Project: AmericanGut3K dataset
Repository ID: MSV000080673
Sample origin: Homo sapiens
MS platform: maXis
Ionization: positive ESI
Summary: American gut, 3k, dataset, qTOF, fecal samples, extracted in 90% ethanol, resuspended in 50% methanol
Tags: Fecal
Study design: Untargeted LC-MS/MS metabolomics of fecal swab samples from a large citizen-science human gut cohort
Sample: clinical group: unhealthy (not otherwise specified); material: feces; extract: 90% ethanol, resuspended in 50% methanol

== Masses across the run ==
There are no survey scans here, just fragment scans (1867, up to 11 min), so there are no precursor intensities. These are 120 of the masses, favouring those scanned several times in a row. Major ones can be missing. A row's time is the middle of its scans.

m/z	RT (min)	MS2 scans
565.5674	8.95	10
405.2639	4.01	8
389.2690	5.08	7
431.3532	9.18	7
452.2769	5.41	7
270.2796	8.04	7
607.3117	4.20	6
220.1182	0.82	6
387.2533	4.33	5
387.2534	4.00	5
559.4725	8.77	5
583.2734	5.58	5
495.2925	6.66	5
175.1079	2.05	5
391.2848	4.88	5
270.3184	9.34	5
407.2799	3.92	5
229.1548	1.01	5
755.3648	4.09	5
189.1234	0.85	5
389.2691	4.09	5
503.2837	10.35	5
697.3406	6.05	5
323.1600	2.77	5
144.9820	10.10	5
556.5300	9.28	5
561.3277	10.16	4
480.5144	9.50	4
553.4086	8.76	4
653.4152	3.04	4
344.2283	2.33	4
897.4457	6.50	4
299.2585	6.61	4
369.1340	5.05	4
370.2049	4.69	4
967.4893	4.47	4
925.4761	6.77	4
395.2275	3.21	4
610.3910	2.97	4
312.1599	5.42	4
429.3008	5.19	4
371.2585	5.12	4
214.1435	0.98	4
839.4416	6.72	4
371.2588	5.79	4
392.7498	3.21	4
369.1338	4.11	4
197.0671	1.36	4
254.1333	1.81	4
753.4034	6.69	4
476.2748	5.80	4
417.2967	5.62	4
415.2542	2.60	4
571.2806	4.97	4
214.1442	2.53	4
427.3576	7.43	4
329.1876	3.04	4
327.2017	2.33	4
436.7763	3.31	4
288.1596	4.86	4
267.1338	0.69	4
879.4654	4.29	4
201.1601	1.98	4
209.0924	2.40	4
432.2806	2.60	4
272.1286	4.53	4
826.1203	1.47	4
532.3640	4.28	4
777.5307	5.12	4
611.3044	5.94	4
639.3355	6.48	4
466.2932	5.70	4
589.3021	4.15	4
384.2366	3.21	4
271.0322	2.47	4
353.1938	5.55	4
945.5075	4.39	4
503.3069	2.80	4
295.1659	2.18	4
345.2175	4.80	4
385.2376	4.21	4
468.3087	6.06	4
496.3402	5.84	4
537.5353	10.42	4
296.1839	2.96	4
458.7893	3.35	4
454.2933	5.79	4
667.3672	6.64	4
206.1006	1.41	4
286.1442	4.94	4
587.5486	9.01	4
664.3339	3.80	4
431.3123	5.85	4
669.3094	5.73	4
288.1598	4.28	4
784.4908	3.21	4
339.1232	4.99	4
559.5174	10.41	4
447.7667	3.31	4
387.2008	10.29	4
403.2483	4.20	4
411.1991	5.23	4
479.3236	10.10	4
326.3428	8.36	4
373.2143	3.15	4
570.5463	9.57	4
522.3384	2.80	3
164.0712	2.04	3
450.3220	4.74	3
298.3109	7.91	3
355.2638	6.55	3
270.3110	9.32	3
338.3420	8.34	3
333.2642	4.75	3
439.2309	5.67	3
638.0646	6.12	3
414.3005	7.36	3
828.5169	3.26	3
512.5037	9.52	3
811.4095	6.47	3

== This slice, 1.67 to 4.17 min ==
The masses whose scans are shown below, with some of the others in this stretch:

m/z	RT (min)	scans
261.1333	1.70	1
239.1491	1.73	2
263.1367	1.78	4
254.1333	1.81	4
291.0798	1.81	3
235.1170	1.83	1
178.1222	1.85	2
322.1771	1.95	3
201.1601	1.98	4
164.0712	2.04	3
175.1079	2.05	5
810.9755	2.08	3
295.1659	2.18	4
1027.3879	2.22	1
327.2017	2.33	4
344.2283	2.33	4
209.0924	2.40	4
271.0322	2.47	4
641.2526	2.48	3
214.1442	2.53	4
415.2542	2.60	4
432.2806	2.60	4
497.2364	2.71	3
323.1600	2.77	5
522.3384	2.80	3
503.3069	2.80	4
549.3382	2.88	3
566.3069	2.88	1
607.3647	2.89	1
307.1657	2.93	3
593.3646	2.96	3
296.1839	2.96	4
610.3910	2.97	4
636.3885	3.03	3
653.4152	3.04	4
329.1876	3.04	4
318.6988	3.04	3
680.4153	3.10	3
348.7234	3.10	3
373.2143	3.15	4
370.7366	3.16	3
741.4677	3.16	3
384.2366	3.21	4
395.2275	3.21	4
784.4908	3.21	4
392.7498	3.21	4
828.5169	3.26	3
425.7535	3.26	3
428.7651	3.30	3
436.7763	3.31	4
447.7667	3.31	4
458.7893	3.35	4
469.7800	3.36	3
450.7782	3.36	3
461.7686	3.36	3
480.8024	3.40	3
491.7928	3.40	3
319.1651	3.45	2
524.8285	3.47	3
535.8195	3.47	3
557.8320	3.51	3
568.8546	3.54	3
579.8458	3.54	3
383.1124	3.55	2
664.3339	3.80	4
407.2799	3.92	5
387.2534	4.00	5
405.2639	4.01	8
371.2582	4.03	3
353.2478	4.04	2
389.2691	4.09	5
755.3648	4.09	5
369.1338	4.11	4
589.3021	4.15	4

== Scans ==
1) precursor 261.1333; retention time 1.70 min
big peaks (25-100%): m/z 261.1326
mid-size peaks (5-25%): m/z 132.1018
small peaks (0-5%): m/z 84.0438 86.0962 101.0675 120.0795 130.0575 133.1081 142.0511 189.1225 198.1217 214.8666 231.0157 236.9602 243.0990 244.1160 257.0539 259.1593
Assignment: Small ions: 132.1018 C6H14NO2+, 86.0962 C5H12N+, 84.0438 C4H6NO+.

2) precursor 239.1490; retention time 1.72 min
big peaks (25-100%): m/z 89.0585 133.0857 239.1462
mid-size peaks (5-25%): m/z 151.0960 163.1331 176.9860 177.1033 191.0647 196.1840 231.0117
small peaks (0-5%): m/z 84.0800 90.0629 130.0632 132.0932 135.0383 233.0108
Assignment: Tentatively pentaethylene glycol, OCCOCCOCCOCCOCCO (C10H22O6, [M+H]+).

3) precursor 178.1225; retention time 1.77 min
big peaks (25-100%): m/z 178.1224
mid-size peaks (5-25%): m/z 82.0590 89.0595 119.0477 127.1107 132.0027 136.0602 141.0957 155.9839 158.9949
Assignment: Composition C11H16NO+; not identified further. This scan alone may not settle the call.

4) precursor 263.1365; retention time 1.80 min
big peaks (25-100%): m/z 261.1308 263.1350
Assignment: Best ion formula, uncertain: C12H20N2NaO3+. Another ion of the same compound would help confirm this.

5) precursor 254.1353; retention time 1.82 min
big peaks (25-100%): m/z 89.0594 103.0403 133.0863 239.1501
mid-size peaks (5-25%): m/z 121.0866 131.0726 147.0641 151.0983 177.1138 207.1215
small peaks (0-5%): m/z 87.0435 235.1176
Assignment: Small ions: 133.0863 C6H13O3+, 89.0594 C4H9O2+.

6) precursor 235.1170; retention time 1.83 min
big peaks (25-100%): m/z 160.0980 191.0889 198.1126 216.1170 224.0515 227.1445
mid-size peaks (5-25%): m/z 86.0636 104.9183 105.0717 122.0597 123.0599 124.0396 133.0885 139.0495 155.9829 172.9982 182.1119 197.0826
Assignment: Small ions: 124.0396 C6H6NO2+, 122.0597 C7H8NO+.

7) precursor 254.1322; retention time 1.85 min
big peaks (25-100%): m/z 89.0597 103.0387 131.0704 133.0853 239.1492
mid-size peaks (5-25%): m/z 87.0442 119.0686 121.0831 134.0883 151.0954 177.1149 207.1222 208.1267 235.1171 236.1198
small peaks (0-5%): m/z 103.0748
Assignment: Unassigned.

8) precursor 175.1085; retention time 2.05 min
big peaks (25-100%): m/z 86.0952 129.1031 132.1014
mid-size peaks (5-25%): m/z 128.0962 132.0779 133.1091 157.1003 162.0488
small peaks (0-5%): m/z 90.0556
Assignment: Losses from the precursor: HNCO to 132.1014, CH2O2 to 129.1031. Small ions: 132.1014 C6H14NO2+.

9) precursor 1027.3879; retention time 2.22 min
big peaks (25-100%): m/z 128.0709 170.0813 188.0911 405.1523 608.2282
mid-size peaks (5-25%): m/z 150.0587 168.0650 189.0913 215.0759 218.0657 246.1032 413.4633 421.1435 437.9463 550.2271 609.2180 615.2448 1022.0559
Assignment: Small ions: 170.0813 C8H12NO3+, 128.0709 C6H10NO2+.

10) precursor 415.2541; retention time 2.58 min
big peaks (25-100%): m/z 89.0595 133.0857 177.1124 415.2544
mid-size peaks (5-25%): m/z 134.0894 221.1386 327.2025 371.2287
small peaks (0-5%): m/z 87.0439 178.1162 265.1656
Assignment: Putatively Nonaethylene glycol (C18H38O10, [M+H]+): OCCOCCOCCOCCOCCOCCOCCOCCOCCO. Compound class: Organic oxygen compounds / Organooxygen compounds.
Peaks:
- 87.0439 C4H7O2+
- 89.0595 C4H9O2+
- 133.0857 C6H13O3+
- 177.1124 C8H17O4+
- 221.1386 C10H21O5+ (C8H18O5 lost)
- 371.2287 C16H35O9+ (C2H4O lost)
- 415.2544 precursor

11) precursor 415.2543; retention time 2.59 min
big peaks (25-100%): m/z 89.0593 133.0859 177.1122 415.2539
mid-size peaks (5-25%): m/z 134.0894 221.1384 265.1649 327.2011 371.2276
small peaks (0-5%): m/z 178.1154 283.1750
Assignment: Level 2: Nonaethylene glycol | C18H38O10 | [M+H]+ | C(O)COCCOCCOCCOCCOCCOCCOCCOCCO. (Organic oxygen compounds > Organooxygen compounds).
Peaks:
- 89.0593 C4H9O2+
- 133.0859 C6H13O3+
- 177.1122 C8H17O4+
- 221.1384 C10H21O5+ (C8H18O5 lost)
- 265.1649 C12H25O6+ (C6H14O4 lost)
- 283.1750 C12H27O7+ (C6H12O3 lost)
- 327.2011 C14H31O8+ (C4H8O2 lost)
- 371.2276 C16H35O9+ (C2H4O lost)
- 415.2539 precursor

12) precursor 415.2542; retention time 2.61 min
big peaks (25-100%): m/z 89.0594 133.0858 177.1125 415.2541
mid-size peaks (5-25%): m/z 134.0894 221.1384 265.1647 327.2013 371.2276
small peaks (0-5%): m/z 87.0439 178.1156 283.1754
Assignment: C18H38O10, seen as [M+H]+. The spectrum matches Nonaethylene glycol, OCCOCCOCCOCCOCCOCCOCCOCCOCCO (MSI level 2). Class: Organic oxygen compounds > Organooxygen compounds.
Peaks:
- 87.0439 C4H7O2+
- 89.0594 C4H9O2+
- 133.0858 C6H13O3+
- 177.1125 C8H17O4+
- 221.1384 C10H21O5+ (C8H18O5 lost)
- 265.1647 C12H25O6+ (C6H14O4 lost)
- 283.1754 C12H27O7+ (C6H12O3 lost)
- 327.2013 C14H31O8+ (C4H8O2 lost)
- 371.2276 C16H35O9+ (C2H4O lost)
- 415.2541 precursor

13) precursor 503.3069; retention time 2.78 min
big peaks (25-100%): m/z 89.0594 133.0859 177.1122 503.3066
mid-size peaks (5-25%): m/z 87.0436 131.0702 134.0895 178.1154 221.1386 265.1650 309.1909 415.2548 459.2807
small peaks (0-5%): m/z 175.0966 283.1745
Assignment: [M+H]+, C22H46O12, O(CCOCCOCCO)CCOCCOCCOCCOCCOCCOCCOCCO, undecaethylene glycol [level 2]. Class: Organooxygen compounds.
Peaks:
- 87.0436 C4H7O2+
- 89.0594 C4H9O2+
- 131.0702 C6H11O3+
- 133.0859 C6H13O3+
- 175.0966 C8H15O4+
- 177.1122 C8H17O4+
- 221.1386 C10H21O5+
- 265.1650 C12H25O6+
- 283.1745 C12H27O7+
- 459.2807 C20H43O11+ (C2H4O lost)
- 503.3066 precursor

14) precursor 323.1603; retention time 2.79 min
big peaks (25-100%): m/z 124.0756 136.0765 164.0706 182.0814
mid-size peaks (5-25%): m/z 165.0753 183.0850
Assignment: Best ion formula, uncertain: C16H23N2O5+.
Peaks:
- 124.0756 C7H10NO+ (C9H13NO4 lost)
- 136.0765 C8H10NO+ (C8H13NO4 lost)
- 164.0706 C9H10NO2+ (C7H13NO3 lost)
- 182.0814 C9H12NO3+ (C7H11NO2 lost)

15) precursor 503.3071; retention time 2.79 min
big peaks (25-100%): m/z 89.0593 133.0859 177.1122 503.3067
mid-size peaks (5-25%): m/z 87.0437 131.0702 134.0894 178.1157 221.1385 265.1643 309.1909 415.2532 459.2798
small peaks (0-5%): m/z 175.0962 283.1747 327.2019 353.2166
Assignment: Level 2: undecaethylene glycol | C22H46O12 | [M+H]+ | OCCOCCOCCOCCOCCOCCOCCOCCOCCOCCOCCO. (Organooxygen compounds).
Peaks:
- 87.0437 C4H7O2+
- 89.0593 C4H9O2+
- 131.0702 C6H11O3+
- 133.0859 C6H13O3+
- 175.0962 C8H15O4+
- 177.1122 C8H17O4+
- 221.1385 C10H21O5+
- 265.1643 C12H25O6+
- 283.1747 C12H27O7+
- 327.2019 C14H31O8+ (C8H16O4 lost)
- 503.3067 precursor

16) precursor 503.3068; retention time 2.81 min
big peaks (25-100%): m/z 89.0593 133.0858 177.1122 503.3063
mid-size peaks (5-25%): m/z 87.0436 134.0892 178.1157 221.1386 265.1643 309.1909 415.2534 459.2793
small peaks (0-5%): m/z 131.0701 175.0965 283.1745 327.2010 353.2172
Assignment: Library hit: undecaethylene glycol; C22H46O12; [M+H]+; O(CCOCCO)CCOCCOCCOCCOCCOCCOCCOCCOCCO. (Organic oxygen compounds > Organooxygen compounds).
Peaks:
- 87.0436 C4H7O2+
- 89.0593 C4H9O2+
- 131.0701 C6H11O3+
- 133.0858 C6H13O3+
- 175.0965 C8H15O4+
- 177.1122 C8H17O4+
- 221.1386 C10H21O5+
- 265.1643 C12H25O6+
- 283.1745 C12H27O7+
- 327.2010 C14H31O8+ (C8H16O4 lost)
- 503.3063 precursor

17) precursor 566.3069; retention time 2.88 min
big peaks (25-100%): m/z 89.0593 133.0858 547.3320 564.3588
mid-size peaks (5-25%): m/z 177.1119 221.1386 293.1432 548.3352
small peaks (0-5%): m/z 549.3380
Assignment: Small ions: 133.0858 C6H13O3+, 89.0593 C4H9O2+.

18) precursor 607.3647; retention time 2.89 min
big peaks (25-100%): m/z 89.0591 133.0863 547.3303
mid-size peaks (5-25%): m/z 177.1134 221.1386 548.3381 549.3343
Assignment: Small ions: 133.0863 C6H13O3+, 89.0591 C4H9O2+.

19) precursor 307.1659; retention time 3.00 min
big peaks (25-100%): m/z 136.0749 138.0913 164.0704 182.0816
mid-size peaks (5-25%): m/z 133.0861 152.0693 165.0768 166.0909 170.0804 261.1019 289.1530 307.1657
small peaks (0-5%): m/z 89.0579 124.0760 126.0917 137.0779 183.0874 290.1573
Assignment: Composition C16H23N2O4+; not identified further.
Peaks:
- 124.0760 C7H10NO+ (C9H13NO3 lost)
- 126.0917 C7H12NO+ (C9H11NO3 lost)
- 136.0749 C8H10NO+ (C8H13NO3 lost)
- 138.0913 C8H12NO+ (C8H11NO3 lost)
- 164.0704 C9H10NO2+ (C7H13NO2 lost)
- 170.0804 C8H12NO3+ (C8H11NO lost)
- 182.0816 C9H12NO3+ (C7H11NO lost)
- 307.1657 precursor

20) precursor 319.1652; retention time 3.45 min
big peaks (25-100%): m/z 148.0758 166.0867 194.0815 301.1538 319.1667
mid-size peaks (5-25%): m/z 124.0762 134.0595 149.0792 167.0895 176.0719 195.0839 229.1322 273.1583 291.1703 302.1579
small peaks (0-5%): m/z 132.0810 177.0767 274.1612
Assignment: Ion C17H23N2O4+, likely [M+H]+ of C17H22N2O4; structure open.
Peaks:
- 124.0762 C7H10NO+ (C10H13NO3 lost)
- 132.0810 C9H10N+ (C8H13NO4 lost)
- 134.0595 C8H8NO+ (C9H15NO3 lost)
- 148.0758 C9H10NO+ (C8H13NO3 lost)
- 166.0867 C9H12NO2+ (C8H11NO2 lost)
- 194.0815 C10H12NO3+ (C7H11NO lost)
- 291.1703 C16H23N2O3+ (CO lost)
- 301.1538 C17H21N2O3+ (H2O lost)
- 319.1667 precursor

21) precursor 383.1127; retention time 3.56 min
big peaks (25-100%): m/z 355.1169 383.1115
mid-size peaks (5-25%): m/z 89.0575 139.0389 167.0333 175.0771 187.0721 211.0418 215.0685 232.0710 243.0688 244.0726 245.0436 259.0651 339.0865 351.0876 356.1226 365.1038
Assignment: Composition C21H19O7+; not identified further.
Peaks:
- 139.0389 C7H7O3+
- 167.0333 C8H7O4+
- 244.0726 C14H12O4+•
- 245.0436 C13H9O5+ (C8H10O2 lost)
- 339.0865 C19H15O6+ (C2H4O lost)
- 355.1169 C20H19O6+ (CO lost)
- 383.1115 precursor

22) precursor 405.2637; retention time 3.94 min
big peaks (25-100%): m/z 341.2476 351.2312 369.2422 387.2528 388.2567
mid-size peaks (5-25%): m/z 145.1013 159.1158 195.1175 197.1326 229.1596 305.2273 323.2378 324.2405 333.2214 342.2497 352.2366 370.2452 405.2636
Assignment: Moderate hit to 3a-7,12-diketo-cholanic-acid, CC(CCC(=O)O)C1CCC2C3C(=O)CC4CC(O)CCC4(C)C3CC(=O)C12C; C24H36O5 as [M+H]+. The formula is firmer than the structure. The isomer CC(CCC(=O)O)C1CCC2C3C(=O)C(=O)C4CC(O)CCC4(C)C3CCC12C fits about as well. (Lipids and lipid-like molecules / Steroids and steroid derivatives).
Peaks:
- 195.1175 C15H15+
- 197.1326 C15H17+
- 305.2273 C23H29+
- 323.2378 C23H31O+
- 333.2214 C24H29O+
- 341.2476 C23H33O2+ (CH2O2 + H2O lost)
- 351.2312 C24H31O2+ (3 H2O lost)
- 369.2422 C24H33O3+ (2 H2O lost)
- 387.2528 C24H35O4+ (H2O lost)
- 405.2636 precursor

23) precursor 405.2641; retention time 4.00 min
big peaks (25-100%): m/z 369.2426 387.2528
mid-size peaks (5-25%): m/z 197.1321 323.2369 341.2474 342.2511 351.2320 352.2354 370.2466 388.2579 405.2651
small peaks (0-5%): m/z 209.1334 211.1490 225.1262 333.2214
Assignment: [M+H]+ of C24H36O5. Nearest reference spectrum 3a-7,12-diketo-cholanic-acid, CC(CCC(=O)O)C1CCC2C3C(=O)CC4CC(O)CCC4(C)C3CC(=O)C12C; the fit is partial, so an isomer is as likely. The isomer CC(CCC(=O)O)C1CCC2C3C(=O)C(=O)C4CC(O)CCC4(C)C3CCC12C fits about as well. Compound class: Steroids and steroid derivatives.
Peaks:
- 197.1321 C15H17+
- 211.1490 C16H19+ (C8H18O5 lost)
- 323.2369 C23H31O+
- 333.2214 C24H29O+
- 341.2474 C23H33O2+ (CH2O2 + H2O lost)
- 351.2320 C24H31O2+ (3 H2O lost)
- 369.2426 C24H33O3+ (2 H2O lost)
- 387.2528 C24H35O4+ (H2O lost)
- 405.2651 precursor

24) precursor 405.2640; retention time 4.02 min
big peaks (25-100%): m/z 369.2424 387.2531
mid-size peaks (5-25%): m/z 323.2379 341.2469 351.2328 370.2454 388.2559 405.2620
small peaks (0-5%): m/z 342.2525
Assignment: Level 3: C24H36O5 | [M+H]+ | 3a-7,12-diketo-cholanic-acid or isomer | C1(=O)CC2C(C(=O)CC3CC(O)CCC32C)C2CCC(C(C)CCC(=O)O)C12C The isomer CC(CCC(=O)O)C1CCC2C3C(=O)C(=O)C4CC(O)CCC4(C)C3CCC12C fits about as well. Compound class: Steroids and steroid derivatives.
Peaks:
- 323.2379 C23H31O+
- 341.2469 C23H33O2+ (CH2O2 + H2O lost)
- 351.2328 C24H31O2+ (3 H2O lost)
- 369.2424 C24H33O3+ (2 H2O lost)
- 387.2531 C24H35O4+ (H2O lost)
- 405.2620 precursor

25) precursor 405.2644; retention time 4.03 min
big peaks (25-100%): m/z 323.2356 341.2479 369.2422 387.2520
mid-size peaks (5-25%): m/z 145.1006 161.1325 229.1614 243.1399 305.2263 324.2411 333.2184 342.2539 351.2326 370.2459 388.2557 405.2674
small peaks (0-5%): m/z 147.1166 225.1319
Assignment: Ion C24H37O5+, likely [M+H]+ of C24H36O5; structure open. Class: Steroids and steroid derivatives.
Chance of each structure for C24H36O5 [M+H]+:
- 7beta-hydroxy-3,12-dioxo-5beta-cholan-24-oate, CC(CCC(=O)O)C1CCC2C3C(O)CC4CC(=O)CCC4(C)C3CC(=O)C12C (0.19)
- 3alpha-Hydroxy-1,7-dioxo-5beta-cholan-24-oic Acid, CC(CCC(=O)O)C1CCC2C3C(=O)CC4CC(O)CC(=O)C4(C)C3CCC12C (0.05)
- 6,7-diketolithocholic acid, CC(CCC(=O)O)C1CCC2C3C(=O)C(=O)C4CC(O)CCC4(C)C3CCC12C (0.05)
- 2beta,3beta-Dihydroxy-6-oxo-5alpha-chol-7-en-24-oic acid, CC(CCC(=O)O)C1CCC2C3=CC(=O)C4CC(O)C(O)CC4(C)C3CCC21C (0.03)
- not listed (0.68)
Peaks:
- 145.1006 C11H13+
- 147.1166 C11H15+
- 161.1325 C12H17+
- 305.2263 C23H29+
- 341.2479 C23H33O2+ (CH2O2 + H2O lost)
- 351.2326 C24H31O2+ (3 H2O lost)
- 369.2422 C24H33O3+ (2 H2O lost)
- 387.2520 C24H35O4+ (H2O lost)
- 405.2674 precursor

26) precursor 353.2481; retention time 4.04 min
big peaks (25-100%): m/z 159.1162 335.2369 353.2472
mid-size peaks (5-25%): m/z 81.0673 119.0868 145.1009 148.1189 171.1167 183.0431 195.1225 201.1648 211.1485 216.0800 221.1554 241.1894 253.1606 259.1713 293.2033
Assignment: Best ion formula, uncertain: C24H33O2+. May be an in-source fragment.

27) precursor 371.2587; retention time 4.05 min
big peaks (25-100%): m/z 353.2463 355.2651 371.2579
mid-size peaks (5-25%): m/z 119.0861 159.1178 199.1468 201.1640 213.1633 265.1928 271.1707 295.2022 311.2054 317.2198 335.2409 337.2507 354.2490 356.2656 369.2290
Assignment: Composition C24H35O3+; not identified further. This scan alone may not settle the call.

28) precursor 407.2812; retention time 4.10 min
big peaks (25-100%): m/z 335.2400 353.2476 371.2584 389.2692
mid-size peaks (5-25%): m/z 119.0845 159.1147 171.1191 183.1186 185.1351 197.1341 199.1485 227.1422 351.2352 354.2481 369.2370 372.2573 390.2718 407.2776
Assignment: Likely 3-alpha-7-beta-12-keto, CC(CCC(=O)O)C1CCC2C3C(O)CC4CC(O)CCC4(C)C3CC(=O)C12C or a close isomer (C24H38O5, [M+H]+). Class: Steroids and steroid derivatives. This scan alone may not settle the call.
Chance of each structure for C24H38O5 [M+H]+:
- 3-alpha-7-beta-12-keto, CC(CCC(=O)O)C1CCC2C3C(O)CC4CC(O)CCC4(C)C3CC(=O)C12C (0.39)
- 3alpha,12beta-Dihydroxy-11-oxo-5beta-cholan-24-oic Acid, CC(CCC(=O)O)C1CCC2C3CCC4CC(O)CCC4(C)C3C(=O)C(O)C12C (0.03)
- not listed (0.58)
Peaks:
- 119.0845 C9H11+
- 199.1485 C15H19+
- 353.2476 C24H33O2+ (3 H2O lost)
- 371.2584 C24H35O3+ (2 H2O lost)
- 389.2692 C24H37O4+ (H2O lost)
- 407.2776 precursor

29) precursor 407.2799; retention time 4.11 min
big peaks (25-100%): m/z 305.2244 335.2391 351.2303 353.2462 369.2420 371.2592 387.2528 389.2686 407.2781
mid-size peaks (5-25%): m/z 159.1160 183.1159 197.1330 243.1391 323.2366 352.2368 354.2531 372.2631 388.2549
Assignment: Likely 3-alpha-7-beta-12-keto, CC(CCC(=O)O)C1CCC2C3C(O)CC4CC(O)CCC4(C)C3CC(=O)C12C or a close isomer (C24H38O5, [M+H]+).

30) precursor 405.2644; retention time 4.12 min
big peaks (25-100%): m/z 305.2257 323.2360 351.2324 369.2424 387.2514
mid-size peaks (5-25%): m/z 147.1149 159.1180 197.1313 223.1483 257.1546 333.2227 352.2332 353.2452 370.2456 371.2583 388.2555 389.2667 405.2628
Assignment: Ion C24H37O5+, likely [M+H]+ of C24H36O5; structure open. Class: Steroids and steroid derivatives.
Chance of each structure for C24H36O5 [M+H]+:
- 7beta-hydroxy-3,12-dioxo-5beta-cholan-24-oate, CC(CCC(=O)O)C1CCC2C3C(O)CC4CC(=O)CCC4(C)C3CC(=O)C12C (0.19)
- 3alpha-Hydroxy-1,7-dioxo-5beta-cholan-24-oic Acid, CC(CCC(=O)O)C1CCC2C3C(=O)CC4CC(O)CC(=O)C4(C)C3CCC12C (0.05)
- 6,7-diketolithocholic acid, CC(CCC(=O)O)C1CCC2C3C(=O)C(=O)C4CC(O)CCC4(C)C3CCC12C (0.05)
- 2beta,3beta-Dihydroxy-6-oxo-5alpha-chol-7-en-24-oic acid, CC(CCC(=O)O)C1CCC2C3=CC(=O)C4CC(O)C(O)CC4(C)C3CCC21C (0.03)
- not listed (0.68)
Peaks:
- 305.2257 C23H29+
- 323.2360 C23H31O+
- 351.2324 C24H31O2+ (3 H2O lost)
- 369.2424 C24H33O3+ (2 H2O lost)
- 405.2628 precursor

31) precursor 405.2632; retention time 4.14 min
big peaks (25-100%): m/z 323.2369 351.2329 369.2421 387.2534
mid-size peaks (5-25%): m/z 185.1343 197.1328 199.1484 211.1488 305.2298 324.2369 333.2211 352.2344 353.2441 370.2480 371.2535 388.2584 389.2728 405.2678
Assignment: C24H36O5, [M+H]+: 3a-7,12-diketo-cholanic-acid or an isomer (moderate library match). CC(CCC(=O)O)C1CCC2C3C(=O)CC4CC(O)CCC4(C)C3CC(=O)C12C. (Lipids and lipid-like molecules / Steroids and steroid derivatives).
Peaks:
- 197.1328 C15H17+
- 199.1484 C15H19+
- 211.1488 C16H19+ (C8H18O5 lost)
- 323.2369 C23H31O+
- 333.2211 C24H29O+
- 351.2329 C24H31O2+ (3 H2O lost)
- 369.2421 C24H33O3+ (2 H2O lost)
- 387.2534 C24H35O4+ (H2O lost)
- 405.2678 precursor

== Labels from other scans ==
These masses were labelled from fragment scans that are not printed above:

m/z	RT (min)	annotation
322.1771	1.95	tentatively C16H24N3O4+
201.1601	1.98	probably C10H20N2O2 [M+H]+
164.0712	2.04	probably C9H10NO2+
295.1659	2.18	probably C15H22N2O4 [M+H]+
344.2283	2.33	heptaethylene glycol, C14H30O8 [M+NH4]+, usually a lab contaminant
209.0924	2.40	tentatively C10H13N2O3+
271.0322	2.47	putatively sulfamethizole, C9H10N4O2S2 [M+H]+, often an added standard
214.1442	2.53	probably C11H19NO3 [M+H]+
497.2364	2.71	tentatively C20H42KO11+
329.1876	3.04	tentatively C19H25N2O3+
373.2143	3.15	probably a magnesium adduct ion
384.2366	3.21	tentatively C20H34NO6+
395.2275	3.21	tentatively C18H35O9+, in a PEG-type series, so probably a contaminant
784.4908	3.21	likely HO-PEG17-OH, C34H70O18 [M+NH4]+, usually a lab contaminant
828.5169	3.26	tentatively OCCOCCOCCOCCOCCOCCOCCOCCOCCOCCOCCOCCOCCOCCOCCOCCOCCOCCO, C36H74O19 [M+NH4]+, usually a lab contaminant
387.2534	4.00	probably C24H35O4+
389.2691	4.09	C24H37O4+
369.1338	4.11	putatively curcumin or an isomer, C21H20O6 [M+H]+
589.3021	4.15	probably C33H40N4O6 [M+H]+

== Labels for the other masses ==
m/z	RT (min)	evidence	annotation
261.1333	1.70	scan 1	not assigned
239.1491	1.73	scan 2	tentatively pentaethylene glycol, C10H22O6 [M+H]+, usually a lab contaminant
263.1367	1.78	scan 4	tentatively C12H20N2NaO3+
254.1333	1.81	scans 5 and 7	not assigned
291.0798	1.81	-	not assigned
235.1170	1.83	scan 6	not assigned
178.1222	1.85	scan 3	probably C11H16NO+
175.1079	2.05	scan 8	not assigned
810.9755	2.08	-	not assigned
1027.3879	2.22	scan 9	not assigned
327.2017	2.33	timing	probably [M+H]+ of the molecule that gives 344.2283 (heptaethylene glycol), usually a lab contaminant
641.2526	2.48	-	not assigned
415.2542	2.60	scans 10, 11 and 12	putatively Nonaethylene glycol, C18H38O10 [M+H]+, usually a lab contaminant
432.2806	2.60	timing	probably [M+NH4]+ of the molecule that gives 415.2542 (putatively Nonaethylene glycol), usually a lab contaminant
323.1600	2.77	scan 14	tentatively C16H23N2O5+
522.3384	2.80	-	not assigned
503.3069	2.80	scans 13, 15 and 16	putatively undecaethylene glycol, C22H46O12 [M+H]+, usually a lab contaminant
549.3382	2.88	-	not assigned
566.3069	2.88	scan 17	not assigned
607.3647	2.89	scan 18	not assigned
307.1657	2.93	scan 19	C16H23N2O4+
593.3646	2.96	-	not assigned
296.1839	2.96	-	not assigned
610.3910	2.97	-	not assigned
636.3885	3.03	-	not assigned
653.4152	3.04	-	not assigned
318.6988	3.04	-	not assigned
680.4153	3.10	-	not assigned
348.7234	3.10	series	likely a PEG-type polymer or detergent, one of a series with steps of C2H4O
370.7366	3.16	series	likely a PEG-type polymer or detergent, one of a series with steps of C2H4O
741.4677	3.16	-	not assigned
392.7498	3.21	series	likely a PEG-type polymer or detergent, one of a series with steps of C2H4O
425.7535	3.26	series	likely a PEG-type polymer or detergent, one of a series with steps of C2H4O
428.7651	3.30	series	likely a PEG-type polymer or detergent, one of a series with steps of C2H4O
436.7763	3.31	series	likely a PEG-type polymer or detergent, one of a series with steps of C2H4O
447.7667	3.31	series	likely a PEG-type polymer or detergent, one of a series with steps of C2H4O
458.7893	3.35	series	likely a PEG-type polymer or detergent, one of a series with steps of C2H4O
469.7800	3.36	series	likely a PEG-type polymer or detergent, one of a series with steps of C2H4O
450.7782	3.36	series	likely a PEG-type polymer or detergent, one of a series with steps of C2H4O
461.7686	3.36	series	likely a PEG-type polymer or detergent, one of a series with steps of C2H4O
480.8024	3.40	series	likely a PEG-type polymer or detergent, one of a series with steps of C2H4O
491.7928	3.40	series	likely a PEG-type polymer or detergent, one of a series with steps of C2H4O
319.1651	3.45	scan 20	probably C17H22N2O4 [M+H]+
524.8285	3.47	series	likely a PEG-type polymer or detergent, one of a series with steps of C2H4O
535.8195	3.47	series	likely a PEG-type polymer or detergent, one of a series with steps of C2H4O
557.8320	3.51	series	likely a PEG-type polymer or detergent, one of a series with steps of C2H4O
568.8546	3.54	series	likely a PEG-type polymer or detergent, one of a series with steps of C2H4O
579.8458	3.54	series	likely a PEG-type polymer or detergent, one of a series with steps of C2H4O
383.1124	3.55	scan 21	C21H19O7+
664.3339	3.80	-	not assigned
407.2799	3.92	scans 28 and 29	likely 3-alpha-7-beta-12-keto or an isomer, C24H38O5 [M+H]+
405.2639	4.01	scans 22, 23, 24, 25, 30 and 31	tentatively 3a-7,12-diketo-cholanic-acid or an isomer, C24H36O5 [M+H]+
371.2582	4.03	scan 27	probably C24H35O3+
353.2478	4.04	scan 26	tentatively C24H33O2+
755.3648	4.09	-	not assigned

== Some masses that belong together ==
- At 2.33 min, 2 masses probably come from one molecule, heptaethylene glycol (C14H30O8), usually a lab contaminant: 344.2283 [M+NH4]+ and 327.2017 [M+H]+.
- At 2.60 min, 2 masses probably come from one molecule, putatively Nonaethylene glycol (C18H38O10), usually a lab contaminant: 415.2542 [M+H]+ and 432.2806 [M+NH4]+.